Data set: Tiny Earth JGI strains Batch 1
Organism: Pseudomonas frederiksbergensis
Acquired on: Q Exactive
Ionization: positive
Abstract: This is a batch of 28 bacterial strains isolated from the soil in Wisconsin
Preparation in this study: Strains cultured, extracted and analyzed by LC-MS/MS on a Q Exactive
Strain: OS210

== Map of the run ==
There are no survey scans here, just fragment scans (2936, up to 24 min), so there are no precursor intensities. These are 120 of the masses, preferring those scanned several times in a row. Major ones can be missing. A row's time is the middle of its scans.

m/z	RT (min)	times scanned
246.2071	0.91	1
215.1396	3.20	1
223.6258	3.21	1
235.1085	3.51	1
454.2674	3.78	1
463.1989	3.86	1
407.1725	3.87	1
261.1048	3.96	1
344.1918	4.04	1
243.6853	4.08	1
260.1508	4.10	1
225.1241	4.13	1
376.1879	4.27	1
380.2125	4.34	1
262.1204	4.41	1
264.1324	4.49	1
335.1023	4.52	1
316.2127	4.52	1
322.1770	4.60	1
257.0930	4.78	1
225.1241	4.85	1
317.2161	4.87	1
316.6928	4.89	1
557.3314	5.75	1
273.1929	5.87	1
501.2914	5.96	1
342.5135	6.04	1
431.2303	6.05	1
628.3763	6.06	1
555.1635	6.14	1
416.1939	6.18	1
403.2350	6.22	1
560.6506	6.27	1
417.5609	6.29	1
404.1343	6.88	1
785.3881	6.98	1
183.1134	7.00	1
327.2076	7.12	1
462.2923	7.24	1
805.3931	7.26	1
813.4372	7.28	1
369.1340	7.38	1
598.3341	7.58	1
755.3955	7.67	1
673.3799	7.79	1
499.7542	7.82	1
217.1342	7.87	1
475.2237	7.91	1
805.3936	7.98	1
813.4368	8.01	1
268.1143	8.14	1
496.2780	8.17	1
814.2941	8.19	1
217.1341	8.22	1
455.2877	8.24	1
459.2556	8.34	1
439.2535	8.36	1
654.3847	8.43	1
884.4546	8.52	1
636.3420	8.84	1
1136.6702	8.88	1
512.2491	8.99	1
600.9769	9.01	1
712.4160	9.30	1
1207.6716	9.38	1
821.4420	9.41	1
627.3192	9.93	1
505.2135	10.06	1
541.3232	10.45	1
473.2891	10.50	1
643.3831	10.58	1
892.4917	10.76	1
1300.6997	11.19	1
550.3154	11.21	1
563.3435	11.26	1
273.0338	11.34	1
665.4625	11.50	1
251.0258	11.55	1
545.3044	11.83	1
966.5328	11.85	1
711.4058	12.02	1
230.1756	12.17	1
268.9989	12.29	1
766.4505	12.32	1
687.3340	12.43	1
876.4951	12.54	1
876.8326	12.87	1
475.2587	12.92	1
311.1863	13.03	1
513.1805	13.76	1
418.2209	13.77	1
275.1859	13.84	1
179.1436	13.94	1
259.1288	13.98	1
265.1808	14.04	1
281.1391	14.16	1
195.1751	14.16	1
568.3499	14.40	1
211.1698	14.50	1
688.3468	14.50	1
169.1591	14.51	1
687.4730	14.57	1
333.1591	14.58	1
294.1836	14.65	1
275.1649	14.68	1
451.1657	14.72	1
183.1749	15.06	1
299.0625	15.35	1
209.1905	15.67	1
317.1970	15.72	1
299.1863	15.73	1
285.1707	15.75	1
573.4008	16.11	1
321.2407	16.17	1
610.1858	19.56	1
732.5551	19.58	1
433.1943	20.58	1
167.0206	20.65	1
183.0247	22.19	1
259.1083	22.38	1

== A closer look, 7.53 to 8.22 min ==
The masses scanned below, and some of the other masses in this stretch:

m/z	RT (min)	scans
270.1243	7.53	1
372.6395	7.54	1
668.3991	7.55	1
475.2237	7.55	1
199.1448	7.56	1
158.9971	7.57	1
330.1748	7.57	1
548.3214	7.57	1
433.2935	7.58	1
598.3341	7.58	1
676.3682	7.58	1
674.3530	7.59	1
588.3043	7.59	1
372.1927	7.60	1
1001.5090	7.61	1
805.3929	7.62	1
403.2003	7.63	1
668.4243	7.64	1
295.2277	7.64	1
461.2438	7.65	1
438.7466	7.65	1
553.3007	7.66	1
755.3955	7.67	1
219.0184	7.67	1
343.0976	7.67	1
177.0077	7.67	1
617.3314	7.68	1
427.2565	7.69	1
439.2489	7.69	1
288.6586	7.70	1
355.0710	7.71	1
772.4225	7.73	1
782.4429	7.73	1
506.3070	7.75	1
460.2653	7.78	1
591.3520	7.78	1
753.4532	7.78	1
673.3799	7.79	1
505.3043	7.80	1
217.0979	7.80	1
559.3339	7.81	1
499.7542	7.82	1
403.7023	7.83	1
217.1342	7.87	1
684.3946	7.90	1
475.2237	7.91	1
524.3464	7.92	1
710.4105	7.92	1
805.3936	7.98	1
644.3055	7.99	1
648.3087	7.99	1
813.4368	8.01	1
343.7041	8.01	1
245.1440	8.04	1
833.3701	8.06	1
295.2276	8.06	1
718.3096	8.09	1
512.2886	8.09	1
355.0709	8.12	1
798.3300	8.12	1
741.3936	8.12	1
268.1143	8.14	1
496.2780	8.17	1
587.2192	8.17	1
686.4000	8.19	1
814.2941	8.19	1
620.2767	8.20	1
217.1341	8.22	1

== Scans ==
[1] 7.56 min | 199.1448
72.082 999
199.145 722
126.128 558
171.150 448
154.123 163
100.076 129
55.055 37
Assigned product ions: 126.128 C8H16N+, 72.082 C4H10N+. [M+H]+ of C10H18N2O2; a weak lead is 3,6-Diisopropylpiperazine-2,5-dione, CC(C)C1NC(=O)C(C(C)C)NC1=O or something close to it. Likely class: Carboxylic acids and derivatives.

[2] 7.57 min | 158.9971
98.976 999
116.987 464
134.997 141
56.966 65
Reads as inorganic or metal-containing ion.

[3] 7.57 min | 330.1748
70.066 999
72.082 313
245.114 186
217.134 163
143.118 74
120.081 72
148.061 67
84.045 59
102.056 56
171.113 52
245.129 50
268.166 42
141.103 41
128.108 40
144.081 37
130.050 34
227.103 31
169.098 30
Small ions: 148.061 C5H10NO4+, 143.118 C7H15N2O+, 120.081 C8H10N+, 102.056 C4H8NO2+, 84.045 C4H6NO+.

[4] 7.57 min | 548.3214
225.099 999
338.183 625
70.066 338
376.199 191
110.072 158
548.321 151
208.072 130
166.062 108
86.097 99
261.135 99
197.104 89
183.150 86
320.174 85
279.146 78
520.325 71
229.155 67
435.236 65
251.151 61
Small ions: 110.072 C5H8N3+, 86.097 C5H12N+.

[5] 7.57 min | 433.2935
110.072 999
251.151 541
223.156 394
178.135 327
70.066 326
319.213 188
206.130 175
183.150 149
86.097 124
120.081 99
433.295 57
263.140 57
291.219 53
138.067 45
Candidate ion formulas, none certain: C22H37N6O3+ 0.17. Small ions: 120.081 C8H10N+, 110.072 C5H8N3+, 86.097 C5H12N+.

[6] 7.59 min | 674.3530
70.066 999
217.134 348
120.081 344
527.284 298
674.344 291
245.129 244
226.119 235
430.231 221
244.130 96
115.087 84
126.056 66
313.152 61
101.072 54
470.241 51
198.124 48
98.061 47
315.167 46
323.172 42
Peaks explained: 527.284 C23H39N6O8+, 217.134 C13H17N2O+, 120.081 C8H10N+, 70.066 C4H8N+. [M+H]+ of C32H47N7O9; a weak lead is CC(C)C(NC(=O)C(CO)NC(=O)C(CCC(N)=O)NC(=O)C1CCCN1C(=O)C1CCCN1C(=O)C(N)Cc1ccccc1)C(=O)O or something close to it. Likely class: Polypeptides.

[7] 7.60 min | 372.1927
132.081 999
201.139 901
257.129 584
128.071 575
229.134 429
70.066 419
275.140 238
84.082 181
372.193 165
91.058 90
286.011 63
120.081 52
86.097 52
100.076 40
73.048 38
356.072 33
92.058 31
Likely formula C20H25N3O4 ([M+H]+, ion C20H26N3O4+). Likely class: Carboxylic acids and derivatives.
Chance of each structure for C20H25N3O4 [M+H]+:
  O=C(O)C1CCCN1C(=O)C(Cc1ccccc1)N1CN2CCCC2C1=O (in silico) 0.10
  none of these 0.90

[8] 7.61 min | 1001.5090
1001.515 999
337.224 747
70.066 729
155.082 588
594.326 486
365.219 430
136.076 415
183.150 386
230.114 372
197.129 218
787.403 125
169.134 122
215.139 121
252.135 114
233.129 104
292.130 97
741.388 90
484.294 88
Peaks explained: 183.150 C10H19N2O+, 155.082 C7H11N2O2+, 136.076 C8H10NO+, 70.066 C4H8N+. [M+H]+ of C50H68N10O12; a weak lead is CCC(C)C(NC(=O)C1CCCN1C(=O)CNC(=O)C1CCCN1C(=O)C(Cc1ccccc1)NC(=O)C1CCCN1C(=O)C(N)Cc1ccc(O)cc1)C(=O)N1CCCC1C(=O)NC(CC(N)=O)C(=O)O or something close to it.

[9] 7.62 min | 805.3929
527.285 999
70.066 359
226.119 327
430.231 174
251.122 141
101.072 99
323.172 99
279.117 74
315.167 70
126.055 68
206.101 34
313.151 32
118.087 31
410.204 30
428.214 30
Peaks explained: 226.119 C10H16N3O3+, 101.072 C4H9N2O+, 70.066 C4H8N+. Likely formula C37H56N8O10S ([M+H]+, ion C37H57N8O10S+).
Chance of each structure for C37H56N8O10S [M+H]+:
  CSCCC(N)C(=O)NC(Cc1ccccc1)C(=O)N1CCCC1C(=O)N1CCCC1C(=O)NC(CCC(N)=O)C(=O)NC(CO)C(=O)NC(C(=O)O)C(C)C (in silico) 0.10
  none of these 0.90

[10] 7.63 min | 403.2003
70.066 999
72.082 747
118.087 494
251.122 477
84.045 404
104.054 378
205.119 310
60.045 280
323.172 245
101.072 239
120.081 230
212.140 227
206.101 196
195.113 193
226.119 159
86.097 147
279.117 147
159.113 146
Best ion formula, uncertain: C20H27N4O5+. Possibly formed in the source.

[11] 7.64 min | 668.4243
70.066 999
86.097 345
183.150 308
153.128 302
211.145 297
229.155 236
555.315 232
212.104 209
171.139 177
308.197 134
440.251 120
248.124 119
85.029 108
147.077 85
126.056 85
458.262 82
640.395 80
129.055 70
Assigned product ions: 183.150 C10H19N2O+, 86.097 C5H12N+, 70.066 C4H8N+. Best ion formula, uncertain: C33H58N5O9+.

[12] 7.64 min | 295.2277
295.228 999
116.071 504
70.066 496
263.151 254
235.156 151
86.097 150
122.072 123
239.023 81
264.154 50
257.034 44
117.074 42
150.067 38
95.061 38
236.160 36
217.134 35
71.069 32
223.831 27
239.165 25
Small ions: 95.061 C5H7N2+, 86.097 C5H12N+.

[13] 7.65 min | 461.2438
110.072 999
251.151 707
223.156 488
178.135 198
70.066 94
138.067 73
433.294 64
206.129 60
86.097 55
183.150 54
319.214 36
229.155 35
Best ion formula, uncertain: C20H37N4O6S+. This spectrum alone may not be enough to confirm it.

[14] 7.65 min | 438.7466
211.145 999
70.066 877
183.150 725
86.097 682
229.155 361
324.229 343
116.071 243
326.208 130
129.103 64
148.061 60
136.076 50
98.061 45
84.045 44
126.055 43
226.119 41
Small ions: 148.061 C5H10NO4+, 129.103 C6H13N2O+, 116.071 C5H10NO2+, 86.097 C5H12N+.

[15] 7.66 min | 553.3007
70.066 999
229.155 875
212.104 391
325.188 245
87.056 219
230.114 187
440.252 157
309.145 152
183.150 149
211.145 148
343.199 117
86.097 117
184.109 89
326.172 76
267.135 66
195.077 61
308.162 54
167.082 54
Assigned ions: 229.155 C11H21N2O3+, 212.104 C9H14N3O3+, 87.056 C3H7N2O+, 70.066 C4H8N+. Likely formula C25H40N6O8 ([M+H]+, ion C25H41N6O8+).

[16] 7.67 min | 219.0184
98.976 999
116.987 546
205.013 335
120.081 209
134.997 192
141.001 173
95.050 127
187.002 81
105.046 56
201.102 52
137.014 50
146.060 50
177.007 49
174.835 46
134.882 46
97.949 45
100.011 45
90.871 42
Small ions: 105.046 C6H5N2+.

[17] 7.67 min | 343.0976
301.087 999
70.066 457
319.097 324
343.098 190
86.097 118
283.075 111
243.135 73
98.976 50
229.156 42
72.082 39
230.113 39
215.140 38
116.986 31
Mass differences fit C2H2O to 301.087, C2H4O2 to 283.075. Small ions: 86.097 C5H12N+.

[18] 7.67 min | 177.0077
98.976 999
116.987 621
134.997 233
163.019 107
Probably not a sample metabolite as such: calcium adduct ion, CaC4H9O5+.

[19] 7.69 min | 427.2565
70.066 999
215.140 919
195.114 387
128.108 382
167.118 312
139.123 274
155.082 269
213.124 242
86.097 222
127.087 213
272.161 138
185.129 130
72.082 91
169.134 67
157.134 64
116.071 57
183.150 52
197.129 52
Fragment formulas: 215.140 C10H19N2O3+, 195.114 C10H15N2O2+, 167.118 C9H15N2O+, 139.123 C8H15N2+, 128.108 C7H14NO+, 70.066 C4H8N+. Likely formula C20H34N4O6 ([M+H]+, ion C20H35N4O6+). Likely class: Polypeptides.
Chance of each structure for C20H34N4O6 [M+H]+:
  CC(=O)NC(CC(C)C)C(=O)NCC(=O)N1CCCC1C(=O)NC(C(=O)O)C(C)C (in silico) 0.12
  none of these 0.88

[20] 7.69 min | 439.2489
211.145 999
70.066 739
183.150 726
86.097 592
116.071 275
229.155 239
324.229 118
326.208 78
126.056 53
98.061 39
Small ions: 126.056 C6H8NO2+, 116.071 C5H10NO2+, 86.097 C5H12N+.

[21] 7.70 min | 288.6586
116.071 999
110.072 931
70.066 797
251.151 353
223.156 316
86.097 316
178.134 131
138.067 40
Small ions: 86.097 C5H12N+.

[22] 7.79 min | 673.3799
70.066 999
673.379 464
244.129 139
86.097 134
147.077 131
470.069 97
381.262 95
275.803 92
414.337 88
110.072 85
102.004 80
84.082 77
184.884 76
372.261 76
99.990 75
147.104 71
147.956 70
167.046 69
Small ions: 147.077 C5H11N2O3+, 110.072 C5H8N3+, 86.097 C5H12N+.

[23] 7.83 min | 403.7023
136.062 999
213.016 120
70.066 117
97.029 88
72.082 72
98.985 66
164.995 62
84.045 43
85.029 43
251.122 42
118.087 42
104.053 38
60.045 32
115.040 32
Small ions: 136.062 C5H6N5+, 97.029 C5H5O2+.

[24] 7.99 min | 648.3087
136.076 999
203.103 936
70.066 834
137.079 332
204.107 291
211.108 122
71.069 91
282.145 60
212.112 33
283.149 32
The ion is C30H43N6O10+. Likely class: Polypeptides. What was isolated is the M+1 isotope of that ion.

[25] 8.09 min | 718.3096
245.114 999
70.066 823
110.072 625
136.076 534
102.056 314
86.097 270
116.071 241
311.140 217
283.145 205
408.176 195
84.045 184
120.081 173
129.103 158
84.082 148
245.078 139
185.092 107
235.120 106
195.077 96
Small ions: 136.076 C8H10NO+, 116.071 C5H10NO2+, 110.072 C5H8N3+, 102.056 C4H8NO2+, 86.097 C5H12N+.

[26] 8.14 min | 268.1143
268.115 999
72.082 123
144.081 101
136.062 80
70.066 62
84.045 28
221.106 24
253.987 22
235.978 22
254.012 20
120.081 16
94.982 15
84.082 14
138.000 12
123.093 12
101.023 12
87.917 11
Small ions: 144.081 C10H10N+, 136.062 C5H6N5+, 84.082 C5H10N+, 84.045 C4H6NO+.

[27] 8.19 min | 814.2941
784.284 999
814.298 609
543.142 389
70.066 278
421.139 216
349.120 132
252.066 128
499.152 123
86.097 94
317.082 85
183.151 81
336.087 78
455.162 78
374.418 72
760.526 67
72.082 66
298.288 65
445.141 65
Mass differences fit CH2O to 784.284. Small ions: 86.097 C5H12N+.

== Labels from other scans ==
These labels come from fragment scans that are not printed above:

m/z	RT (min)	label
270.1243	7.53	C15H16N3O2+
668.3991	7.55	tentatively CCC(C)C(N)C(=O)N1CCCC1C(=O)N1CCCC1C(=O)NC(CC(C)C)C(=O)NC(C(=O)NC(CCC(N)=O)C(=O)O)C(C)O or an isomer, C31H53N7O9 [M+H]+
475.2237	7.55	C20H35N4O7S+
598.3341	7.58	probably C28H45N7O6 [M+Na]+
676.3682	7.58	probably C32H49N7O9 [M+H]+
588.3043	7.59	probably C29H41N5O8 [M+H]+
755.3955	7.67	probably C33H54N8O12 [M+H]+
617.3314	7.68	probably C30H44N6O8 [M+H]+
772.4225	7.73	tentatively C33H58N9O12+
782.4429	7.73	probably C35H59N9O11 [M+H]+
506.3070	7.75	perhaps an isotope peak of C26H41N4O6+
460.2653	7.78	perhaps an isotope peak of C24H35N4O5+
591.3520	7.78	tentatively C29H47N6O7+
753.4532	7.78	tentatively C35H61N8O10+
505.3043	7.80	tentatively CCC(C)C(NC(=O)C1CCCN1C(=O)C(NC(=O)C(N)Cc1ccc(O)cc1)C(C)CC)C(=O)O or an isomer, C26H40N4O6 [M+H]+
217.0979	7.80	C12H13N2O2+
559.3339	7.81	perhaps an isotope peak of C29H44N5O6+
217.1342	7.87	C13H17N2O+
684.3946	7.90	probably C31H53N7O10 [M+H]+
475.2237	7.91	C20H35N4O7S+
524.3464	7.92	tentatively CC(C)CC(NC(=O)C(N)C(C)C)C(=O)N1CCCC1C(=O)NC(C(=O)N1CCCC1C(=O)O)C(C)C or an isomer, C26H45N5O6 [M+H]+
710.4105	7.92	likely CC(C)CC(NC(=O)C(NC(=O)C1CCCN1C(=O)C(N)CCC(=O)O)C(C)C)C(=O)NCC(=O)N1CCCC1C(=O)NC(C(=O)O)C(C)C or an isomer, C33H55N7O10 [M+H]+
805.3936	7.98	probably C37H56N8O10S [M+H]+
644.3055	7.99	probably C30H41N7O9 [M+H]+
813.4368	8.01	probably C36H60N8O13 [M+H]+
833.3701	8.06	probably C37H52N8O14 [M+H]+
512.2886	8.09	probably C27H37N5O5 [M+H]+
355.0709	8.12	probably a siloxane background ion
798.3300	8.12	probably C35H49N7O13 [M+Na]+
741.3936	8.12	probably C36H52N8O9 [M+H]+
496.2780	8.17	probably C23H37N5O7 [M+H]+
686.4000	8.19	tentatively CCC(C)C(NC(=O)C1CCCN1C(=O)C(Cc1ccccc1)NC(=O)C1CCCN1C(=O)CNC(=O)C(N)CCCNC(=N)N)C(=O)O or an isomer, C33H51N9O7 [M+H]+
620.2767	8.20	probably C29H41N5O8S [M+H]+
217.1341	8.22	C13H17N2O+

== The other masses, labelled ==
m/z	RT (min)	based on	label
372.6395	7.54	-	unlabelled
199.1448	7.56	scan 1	tentatively 3,6-Diisopropylpiperazine-2,5-dione or an isomer, C10H18N2O2 [M+H]+
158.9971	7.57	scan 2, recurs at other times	probably an inorganic or metal-containing ion (perhaps background, or a peak's tail)
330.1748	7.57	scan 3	unlabelled
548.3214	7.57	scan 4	unlabelled
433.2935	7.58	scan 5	unlabelled
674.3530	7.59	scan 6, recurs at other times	tentatively CC(C)C(NC(=O)C(CO)NC(=O)C(CCC(N)=O)NC(=O)C1CCCN1C(=O)C1CCCN1C(=O)C(N)Cc1ccccc1)C(=O)O or an isomer, C32H47N7O9 [M+H]+ (perhaps background, or a peak's tail)
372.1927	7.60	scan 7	probably C20H25N3O4 [M+H]+
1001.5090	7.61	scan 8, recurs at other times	tentatively CCC(C)C(NC(=O)C1CCCN1C(=O)CNC(=O)C1CCCN1C(=O)C(Cc1ccccc1)NC(=O)C1CCCN1C(=O)C(N)Cc1ccc(O)cc1)C(=O)N1CCCC1C(=O)NC(CC(N)=O)C(=O)O or an isomer, C50H68N10O12 [M+H]+ (perhaps background, or a peak's tail)
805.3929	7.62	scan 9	probably C37H56N8O10S [M+H]+
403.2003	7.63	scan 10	tentatively C20H27N4O5+
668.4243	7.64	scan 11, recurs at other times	tentatively C33H58N5O9+ (perhaps background, or a peak's tail)
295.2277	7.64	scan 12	unlabelled
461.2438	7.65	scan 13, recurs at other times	tentatively C20H37N4O6S+ (perhaps background, or a peak's tail)
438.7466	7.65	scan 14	unlabelled
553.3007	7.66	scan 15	probably C25H40N6O8 [M+H]+
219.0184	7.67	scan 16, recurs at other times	unlabelled (perhaps background, or a peak's tail)
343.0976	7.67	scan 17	unlabelled
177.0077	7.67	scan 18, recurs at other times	probably a calcium adduct ion (perhaps background, or a peak's tail)
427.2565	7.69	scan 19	probably C20H34N4O6 [M+H]+
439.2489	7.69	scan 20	unlabelled
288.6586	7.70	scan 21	unlabelled
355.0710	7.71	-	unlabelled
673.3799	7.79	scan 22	unlabelled
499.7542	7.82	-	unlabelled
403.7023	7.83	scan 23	unlabelled
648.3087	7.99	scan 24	perhaps an isotope peak of C30H43N6O10+
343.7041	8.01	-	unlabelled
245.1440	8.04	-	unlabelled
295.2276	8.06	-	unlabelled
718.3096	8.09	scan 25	unlabelled
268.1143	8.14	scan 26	unlabelled
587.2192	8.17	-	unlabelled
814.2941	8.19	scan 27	unlabelled